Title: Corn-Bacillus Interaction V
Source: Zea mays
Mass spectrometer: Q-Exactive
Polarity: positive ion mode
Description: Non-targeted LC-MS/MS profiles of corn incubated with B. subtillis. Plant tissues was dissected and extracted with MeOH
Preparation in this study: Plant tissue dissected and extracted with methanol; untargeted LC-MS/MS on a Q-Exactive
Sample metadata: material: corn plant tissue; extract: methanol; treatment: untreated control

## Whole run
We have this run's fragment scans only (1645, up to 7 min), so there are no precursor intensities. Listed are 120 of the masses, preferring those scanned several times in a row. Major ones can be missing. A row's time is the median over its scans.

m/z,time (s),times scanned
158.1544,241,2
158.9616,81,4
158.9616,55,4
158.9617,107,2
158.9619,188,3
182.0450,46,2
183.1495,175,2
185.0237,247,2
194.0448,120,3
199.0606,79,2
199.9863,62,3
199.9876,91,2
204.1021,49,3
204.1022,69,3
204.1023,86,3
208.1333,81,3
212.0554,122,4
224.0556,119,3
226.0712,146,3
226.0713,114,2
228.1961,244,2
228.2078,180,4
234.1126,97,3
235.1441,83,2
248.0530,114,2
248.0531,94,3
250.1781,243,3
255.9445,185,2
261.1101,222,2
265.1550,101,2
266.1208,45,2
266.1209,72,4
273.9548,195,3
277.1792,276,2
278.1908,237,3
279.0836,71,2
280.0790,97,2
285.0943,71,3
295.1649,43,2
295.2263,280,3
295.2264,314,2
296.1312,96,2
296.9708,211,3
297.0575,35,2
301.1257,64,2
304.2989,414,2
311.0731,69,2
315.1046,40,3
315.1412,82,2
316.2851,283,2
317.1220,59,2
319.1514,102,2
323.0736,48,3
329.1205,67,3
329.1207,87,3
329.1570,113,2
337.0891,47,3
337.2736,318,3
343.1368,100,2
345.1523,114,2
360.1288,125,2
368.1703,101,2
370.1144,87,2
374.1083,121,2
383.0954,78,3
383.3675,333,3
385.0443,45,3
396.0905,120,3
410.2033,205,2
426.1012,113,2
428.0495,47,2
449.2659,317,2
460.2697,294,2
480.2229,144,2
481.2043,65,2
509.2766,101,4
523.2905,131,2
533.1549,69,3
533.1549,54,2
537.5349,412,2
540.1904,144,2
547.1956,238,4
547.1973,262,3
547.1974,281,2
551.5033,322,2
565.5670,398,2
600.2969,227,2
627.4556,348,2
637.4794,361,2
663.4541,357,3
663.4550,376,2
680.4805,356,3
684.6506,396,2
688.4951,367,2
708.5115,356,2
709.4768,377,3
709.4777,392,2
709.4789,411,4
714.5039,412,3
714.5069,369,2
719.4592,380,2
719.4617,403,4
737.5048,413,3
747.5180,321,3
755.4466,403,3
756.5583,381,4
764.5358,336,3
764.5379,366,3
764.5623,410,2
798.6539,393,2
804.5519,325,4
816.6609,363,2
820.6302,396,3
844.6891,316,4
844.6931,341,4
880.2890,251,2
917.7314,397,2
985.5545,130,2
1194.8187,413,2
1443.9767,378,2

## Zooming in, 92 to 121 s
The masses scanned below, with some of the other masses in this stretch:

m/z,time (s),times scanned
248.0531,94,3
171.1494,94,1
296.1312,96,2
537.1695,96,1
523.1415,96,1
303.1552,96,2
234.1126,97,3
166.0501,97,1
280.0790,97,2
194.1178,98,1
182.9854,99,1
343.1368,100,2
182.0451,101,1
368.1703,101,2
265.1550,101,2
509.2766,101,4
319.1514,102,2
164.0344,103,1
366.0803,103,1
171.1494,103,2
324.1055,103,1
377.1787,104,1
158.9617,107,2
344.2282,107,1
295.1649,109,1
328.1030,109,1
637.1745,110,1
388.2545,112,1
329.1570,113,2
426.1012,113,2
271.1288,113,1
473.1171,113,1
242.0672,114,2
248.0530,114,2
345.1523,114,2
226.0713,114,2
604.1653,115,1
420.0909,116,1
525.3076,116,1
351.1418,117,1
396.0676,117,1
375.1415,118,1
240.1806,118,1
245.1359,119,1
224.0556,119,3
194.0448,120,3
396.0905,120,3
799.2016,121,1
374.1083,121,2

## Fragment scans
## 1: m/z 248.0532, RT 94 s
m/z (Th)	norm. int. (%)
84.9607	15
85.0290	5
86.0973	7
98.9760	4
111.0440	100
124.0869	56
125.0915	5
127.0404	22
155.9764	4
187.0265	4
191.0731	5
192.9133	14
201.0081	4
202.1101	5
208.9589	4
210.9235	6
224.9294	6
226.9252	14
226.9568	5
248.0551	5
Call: Ion formula C10H11NNaO5+; adduct and structure open. Another ion of the same compound would help confirm this.

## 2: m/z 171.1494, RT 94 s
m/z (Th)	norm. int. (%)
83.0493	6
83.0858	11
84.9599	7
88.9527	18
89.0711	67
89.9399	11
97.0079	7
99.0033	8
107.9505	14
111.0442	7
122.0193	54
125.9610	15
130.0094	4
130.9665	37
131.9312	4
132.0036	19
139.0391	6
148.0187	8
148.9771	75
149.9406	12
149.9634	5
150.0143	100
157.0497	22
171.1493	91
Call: Best ion formula, uncertain: C9H19N2O+. May be an in-source fragment. Some main peaks are unassigned, so the spectrum may be mixed.

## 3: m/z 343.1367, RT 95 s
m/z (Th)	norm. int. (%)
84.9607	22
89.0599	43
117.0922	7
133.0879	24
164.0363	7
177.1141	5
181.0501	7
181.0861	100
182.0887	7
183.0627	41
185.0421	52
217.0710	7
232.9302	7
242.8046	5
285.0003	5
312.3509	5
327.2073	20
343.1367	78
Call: Best ion formula, uncertain: C16H23O8+. Another ion of the same compound would help confirm this.

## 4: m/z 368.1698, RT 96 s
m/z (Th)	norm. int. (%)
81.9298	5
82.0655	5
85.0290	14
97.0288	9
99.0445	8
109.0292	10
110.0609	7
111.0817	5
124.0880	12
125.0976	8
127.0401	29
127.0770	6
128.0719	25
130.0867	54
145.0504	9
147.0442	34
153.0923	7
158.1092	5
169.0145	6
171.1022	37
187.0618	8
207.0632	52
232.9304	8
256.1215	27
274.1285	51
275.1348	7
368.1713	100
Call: Best ion formula, uncertain: C18H26NO7+. A better scan would help confirm this. Estimated probability 0.69.
Annotated peaks:
  m/z 82.0655 C5H8N+
  m/z 85.0290 C4H5O2+
  m/z 97.0288 C5H5O2+
  m/z 99.0445 C5H7O2+
  m/z 109.0292 C6H5O2+
  m/z 110.0609 C6H8NO+
  m/z 130.0867 C6H12NO2+
  m/z 145.0504 C6H9O4+
  m/z 147.0442 C9H7O2+
  m/z 171.1022 C9H15O3+
  m/z 187.0618 C11H9NO2+•
  m/z 274.1285 C12H20NO6+
  m/z 368.1713 C18H26NO7+ precursor

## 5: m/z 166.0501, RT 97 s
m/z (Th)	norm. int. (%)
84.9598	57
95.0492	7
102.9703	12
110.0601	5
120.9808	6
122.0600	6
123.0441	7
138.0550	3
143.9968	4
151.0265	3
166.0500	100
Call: Probably not a sample metabolite as such: calcium adduct ion, CaC2H12N3O3+. Estimated probability 0.59.

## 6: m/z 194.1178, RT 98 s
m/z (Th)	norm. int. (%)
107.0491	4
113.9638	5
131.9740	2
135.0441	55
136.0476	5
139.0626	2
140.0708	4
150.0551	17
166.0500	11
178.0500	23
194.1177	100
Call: Ion C11H16NO2+, likely [M+H]+ of C11H15NO2; structure open. Estimated probability 0.73.
Annotated peaks:
  m/z 107.0491 C7H7O+
  m/z 135.0441 C8H7O2+
  m/z 140.0708 C7H10NO2+
  m/z 150.0551 C8H8NO2+
  m/z 194.1177 C11H16NO2+ precursor

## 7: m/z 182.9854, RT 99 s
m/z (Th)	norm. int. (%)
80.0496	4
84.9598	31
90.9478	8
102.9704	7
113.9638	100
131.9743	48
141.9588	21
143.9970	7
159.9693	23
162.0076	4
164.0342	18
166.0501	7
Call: Likely inorganic or metal-containing ion. Estimated probability 0.80.

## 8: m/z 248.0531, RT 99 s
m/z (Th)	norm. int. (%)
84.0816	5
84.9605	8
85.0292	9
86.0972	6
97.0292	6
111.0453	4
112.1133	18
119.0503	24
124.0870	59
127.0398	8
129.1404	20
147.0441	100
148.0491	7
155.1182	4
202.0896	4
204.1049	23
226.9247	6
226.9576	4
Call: Ion formula C10H11NNaO5+; adduct and structure open. Another ion of the same compound would help confirm this.

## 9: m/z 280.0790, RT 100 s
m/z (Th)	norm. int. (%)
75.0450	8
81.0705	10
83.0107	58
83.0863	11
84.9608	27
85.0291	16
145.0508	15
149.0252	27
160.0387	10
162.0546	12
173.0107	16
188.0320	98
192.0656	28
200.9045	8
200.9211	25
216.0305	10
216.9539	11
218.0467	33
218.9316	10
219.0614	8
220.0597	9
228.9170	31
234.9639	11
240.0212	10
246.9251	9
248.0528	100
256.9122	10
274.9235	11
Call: Neutral losses: CH4O to 248.0528. Fragments with one fitting formula: 85.0291 C4H5O2+, 83.0863 C6H11+, 81.0705 C6H9+, 75.0450 C3H7O2+.

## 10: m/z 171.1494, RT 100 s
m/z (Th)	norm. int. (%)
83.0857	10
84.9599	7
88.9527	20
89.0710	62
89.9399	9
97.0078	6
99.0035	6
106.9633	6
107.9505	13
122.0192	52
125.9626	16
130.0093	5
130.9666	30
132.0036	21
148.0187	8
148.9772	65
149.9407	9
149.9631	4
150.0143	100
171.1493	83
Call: Best ion formula, uncertain: C9H19N2O+. This spectrum alone may not be enough to confirm it. Some main peaks are unassigned, so the spectrum may be mixed.

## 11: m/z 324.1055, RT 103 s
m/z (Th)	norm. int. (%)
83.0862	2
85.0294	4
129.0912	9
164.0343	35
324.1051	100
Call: Ion formula C13H19NNaO7+; adduct and structure open. Another ion of the same compound would help confirm this. Estimated probability 0.98.
Annotated peaks:
  m/z 83.0862 C6H11+
  m/z 85.0294 C4H5O2+
  m/z 129.0912 C7H13O2+
  m/z 164.0343 C8H6NO3+
  m/z 324.1051 C13H19NNaO7+ precursor

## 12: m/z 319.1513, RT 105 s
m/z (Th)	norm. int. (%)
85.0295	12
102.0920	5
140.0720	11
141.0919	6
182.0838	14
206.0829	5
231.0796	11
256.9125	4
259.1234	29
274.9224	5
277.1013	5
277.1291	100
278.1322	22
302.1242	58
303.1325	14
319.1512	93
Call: Neutral losses: NH3 to 302.1242. Fragments with one fitting formula: 141.0919 C8H13O2+, 102.0920 C5H12NO+. Ranked ion formulas (unconfirmed): C13H23N2O7+, score 0.33; C14H27N2O2S2+, score 0.22.

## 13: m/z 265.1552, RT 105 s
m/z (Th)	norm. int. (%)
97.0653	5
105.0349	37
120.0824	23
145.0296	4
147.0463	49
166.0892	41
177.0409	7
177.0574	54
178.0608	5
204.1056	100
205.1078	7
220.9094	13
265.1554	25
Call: Ion formula C14H21N2O3+; adduct and structure open. A better scan would help confirm this. Some main peaks are unassigned, so the spectrum may be mixed.

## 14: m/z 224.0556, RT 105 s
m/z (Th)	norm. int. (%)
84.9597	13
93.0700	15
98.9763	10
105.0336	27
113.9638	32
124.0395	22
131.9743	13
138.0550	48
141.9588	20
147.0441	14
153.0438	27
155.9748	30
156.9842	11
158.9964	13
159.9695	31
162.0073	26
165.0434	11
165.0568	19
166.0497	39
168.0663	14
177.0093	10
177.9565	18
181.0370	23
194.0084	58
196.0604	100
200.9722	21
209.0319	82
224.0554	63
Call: Ion C10H10NO5+, likely [M+H]+ of C10H9NO5; structure open. Estimated probability 0.79.
Annotated peaks:
  m/z 93.0700 C7H9+
  m/z 105.0336 C7H5O+
  m/z 124.0395 C6H6NO2+
  m/z 138.0550 C7H8NO2+
  m/z 147.0441 C9H7O2+
  m/z 166.0497 C8H8NO3+
  m/z 168.0663 C8H10NO3+
  m/z 181.0370 C8H7NO4+•
  m/z 196.0604 C9H10NO4+
  m/z 209.0319 C9H7NO5+•
  m/z 224.0554 C10H10NO5+ precursor

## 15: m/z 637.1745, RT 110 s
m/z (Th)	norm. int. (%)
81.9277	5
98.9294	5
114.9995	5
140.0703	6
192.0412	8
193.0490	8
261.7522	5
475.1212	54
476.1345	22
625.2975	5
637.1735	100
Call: Ion C27H34NaO16+, likely [M+Na]+ of C27H34O16; structure open. Estimated probability 0.91.
Annotated peaks:
  m/z 114.9995 C2H4NaO4+
  m/z 192.0412 C10H8O4+•
  m/z 193.0490 C10H9O4+
  m/z 475.1212 C21H24NaO11+
  m/z 637.1735 C27H34NaO16+ precursor

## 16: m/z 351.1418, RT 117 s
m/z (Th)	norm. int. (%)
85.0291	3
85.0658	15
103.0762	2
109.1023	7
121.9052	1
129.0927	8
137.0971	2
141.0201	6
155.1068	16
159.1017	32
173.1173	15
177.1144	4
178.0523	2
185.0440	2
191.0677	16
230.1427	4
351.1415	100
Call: Best ion formula, uncertain: C16H24NaO7+. Estimated probability 0.64.
Annotated peaks:
  m/z 85.0291 C4H5O2+
  m/z 85.0658 C5H9O+
  m/z 103.0762 C5H11O2+
  m/z 137.0971 C9H13O+
  m/z 155.1068 C9H15O2+
  m/z 159.1017 C8H15O3+
  m/z 173.1173 C9H17O3+
  m/z 185.0440 C8H9O5+
  m/z 191.0677 C9H12NaO3+
  m/z 351.1415 C16H24NaO7+ precursor

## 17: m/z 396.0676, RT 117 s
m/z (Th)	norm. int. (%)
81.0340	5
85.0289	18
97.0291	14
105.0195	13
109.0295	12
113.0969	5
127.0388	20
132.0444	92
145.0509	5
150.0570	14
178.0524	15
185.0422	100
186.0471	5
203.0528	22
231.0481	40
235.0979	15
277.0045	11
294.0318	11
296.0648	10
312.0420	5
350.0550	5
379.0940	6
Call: Fragments with one fitting formula: 97.0291 C5H5O2+, 85.0289 C4H5O2+, 81.0340 C5H5O+.

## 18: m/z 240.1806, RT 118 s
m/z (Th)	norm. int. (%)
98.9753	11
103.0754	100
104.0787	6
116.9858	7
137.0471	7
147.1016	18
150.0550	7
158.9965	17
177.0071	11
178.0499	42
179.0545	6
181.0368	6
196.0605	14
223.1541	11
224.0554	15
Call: Best structure, with high confidence: Tetraglyme, COCCOCCOCCOCCOC (C10H22O5, [M+NH4]+). Estimated probability 0.93.
Annotated peaks:
  m/z 103.0754 C5H11O2+ (piece *CCOCCOC)
  m/z 147.1016 C7H15O3+ (piece *CCOCCOCCOC)
  m/z 223.1541 C10H23O5+
Chance of each structure for C10H22O5 [M+NH4]+:
  Tetraglyme, COCCOCCOCCOCCOC (93%)
  not listed (7%)

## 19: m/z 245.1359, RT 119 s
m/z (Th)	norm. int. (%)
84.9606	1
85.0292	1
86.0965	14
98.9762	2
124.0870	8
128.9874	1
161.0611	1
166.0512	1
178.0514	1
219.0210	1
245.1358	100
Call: Comes out with scan 18, and the two masses fit one molecule, C10H22O5, as [M+NH4]+ there and [M+Na]+ here. From this scan alone: Fragments with one fitting formula: 86.0965 C5H12N+.

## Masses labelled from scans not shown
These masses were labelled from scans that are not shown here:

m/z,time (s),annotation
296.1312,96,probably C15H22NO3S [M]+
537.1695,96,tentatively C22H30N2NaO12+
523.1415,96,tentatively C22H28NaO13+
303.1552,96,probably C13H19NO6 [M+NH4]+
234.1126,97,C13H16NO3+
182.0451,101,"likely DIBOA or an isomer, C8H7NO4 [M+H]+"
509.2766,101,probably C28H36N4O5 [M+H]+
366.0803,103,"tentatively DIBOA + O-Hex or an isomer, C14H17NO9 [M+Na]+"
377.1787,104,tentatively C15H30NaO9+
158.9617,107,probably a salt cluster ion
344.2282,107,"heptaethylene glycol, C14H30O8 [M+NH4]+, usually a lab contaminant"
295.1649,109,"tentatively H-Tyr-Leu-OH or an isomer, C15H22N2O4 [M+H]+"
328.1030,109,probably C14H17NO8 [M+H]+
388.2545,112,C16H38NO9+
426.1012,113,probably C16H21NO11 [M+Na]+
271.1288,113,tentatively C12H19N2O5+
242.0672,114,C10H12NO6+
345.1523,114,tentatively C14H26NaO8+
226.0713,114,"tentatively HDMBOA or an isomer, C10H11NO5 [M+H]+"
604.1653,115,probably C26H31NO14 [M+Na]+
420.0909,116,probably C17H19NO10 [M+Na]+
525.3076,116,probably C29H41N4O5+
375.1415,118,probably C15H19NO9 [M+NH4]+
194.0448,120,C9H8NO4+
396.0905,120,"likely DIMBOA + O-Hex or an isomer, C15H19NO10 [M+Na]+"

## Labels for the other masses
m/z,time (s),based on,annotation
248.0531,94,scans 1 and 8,probably C10H11NNaO5+
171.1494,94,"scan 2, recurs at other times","tentatively C9H19N2O+ (the spectrum may be mixed) (perhaps background, or a peak's tail)"
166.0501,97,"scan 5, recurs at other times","probably a calcium adduct ion (perhaps background, or a peak's tail)"
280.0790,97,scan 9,no label
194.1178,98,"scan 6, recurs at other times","probably C11H15NO2 [M+H]+ (perhaps background, or a peak's tail)"
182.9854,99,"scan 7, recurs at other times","probably an inorganic or metal-containing ion (perhaps background, or a peak's tail)"
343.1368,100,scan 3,tentatively C16H23O8+
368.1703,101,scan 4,tentatively C18H26NO7+
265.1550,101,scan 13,probably C14H21N2O3+ (the spectrum may be mixed)
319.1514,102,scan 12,no label
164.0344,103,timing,probably [M+H-H2O]+ of the molecule that gives 182.0451 (likely DIBOA or an isomer)
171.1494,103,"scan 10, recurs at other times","tentatively C9H19N2O+ (the spectrum may be mixed) (perhaps background, or a peak's tail)"
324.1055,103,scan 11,probably C13H19NNaO7+
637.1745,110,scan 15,probably C27H34O16 [M+Na]+
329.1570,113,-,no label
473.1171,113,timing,probably [2M+Na]+ of the molecule that gives 226.0713 (tentatively HDMBOA or an isomer)
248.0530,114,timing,probably [M+Na]+ of the molecule that gives 226.0713 (tentatively HDMBOA or an isomer)
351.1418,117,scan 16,tentatively C16H24NaO7+
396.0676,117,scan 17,no label
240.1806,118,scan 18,"Tetraglyme, C10H22O5 [M+NH4]+, usually a lab contaminant"
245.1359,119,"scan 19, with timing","probably [M+Na]+ of the molecule that gives 240.1806 (Tetraglyme), usually a lab contaminant"
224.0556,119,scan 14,probably C10H9NO5 [M+H]+
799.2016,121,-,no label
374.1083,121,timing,probably [M+H]+ of the molecule that gives 396.0905 (likely DIMBOA + O-Hex or an isomer)

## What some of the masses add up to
- At 101 s, 2 masses probably come from one molecule, likely DIBOA or an isomer (C8H7NO4): 182.0451 [M+H]+ and 164.0344 [M+H-H2O]+.
- At 114 s, 3 masses probably come from one molecule, tentatively HDMBOA or an isomer (C10H11NO5): 226.0713 [M+H]+, 248.0530 [M+Na]+ and 473.1171 [2M+Na]+.
- At 118 s, 2 masses probably come from one molecule, Tetraglyme (C10H22O5), usually a lab contaminant: 240.1806 [M+NH4]+ and 245.1359 [M+Na]+.
- At 120 s, 2 masses probably come from one molecule, likely DIMBOA + O-Hex or an isomer (C15H19NO10): 396.0905 [M+Na]+ and 374.1083 [M+H]+.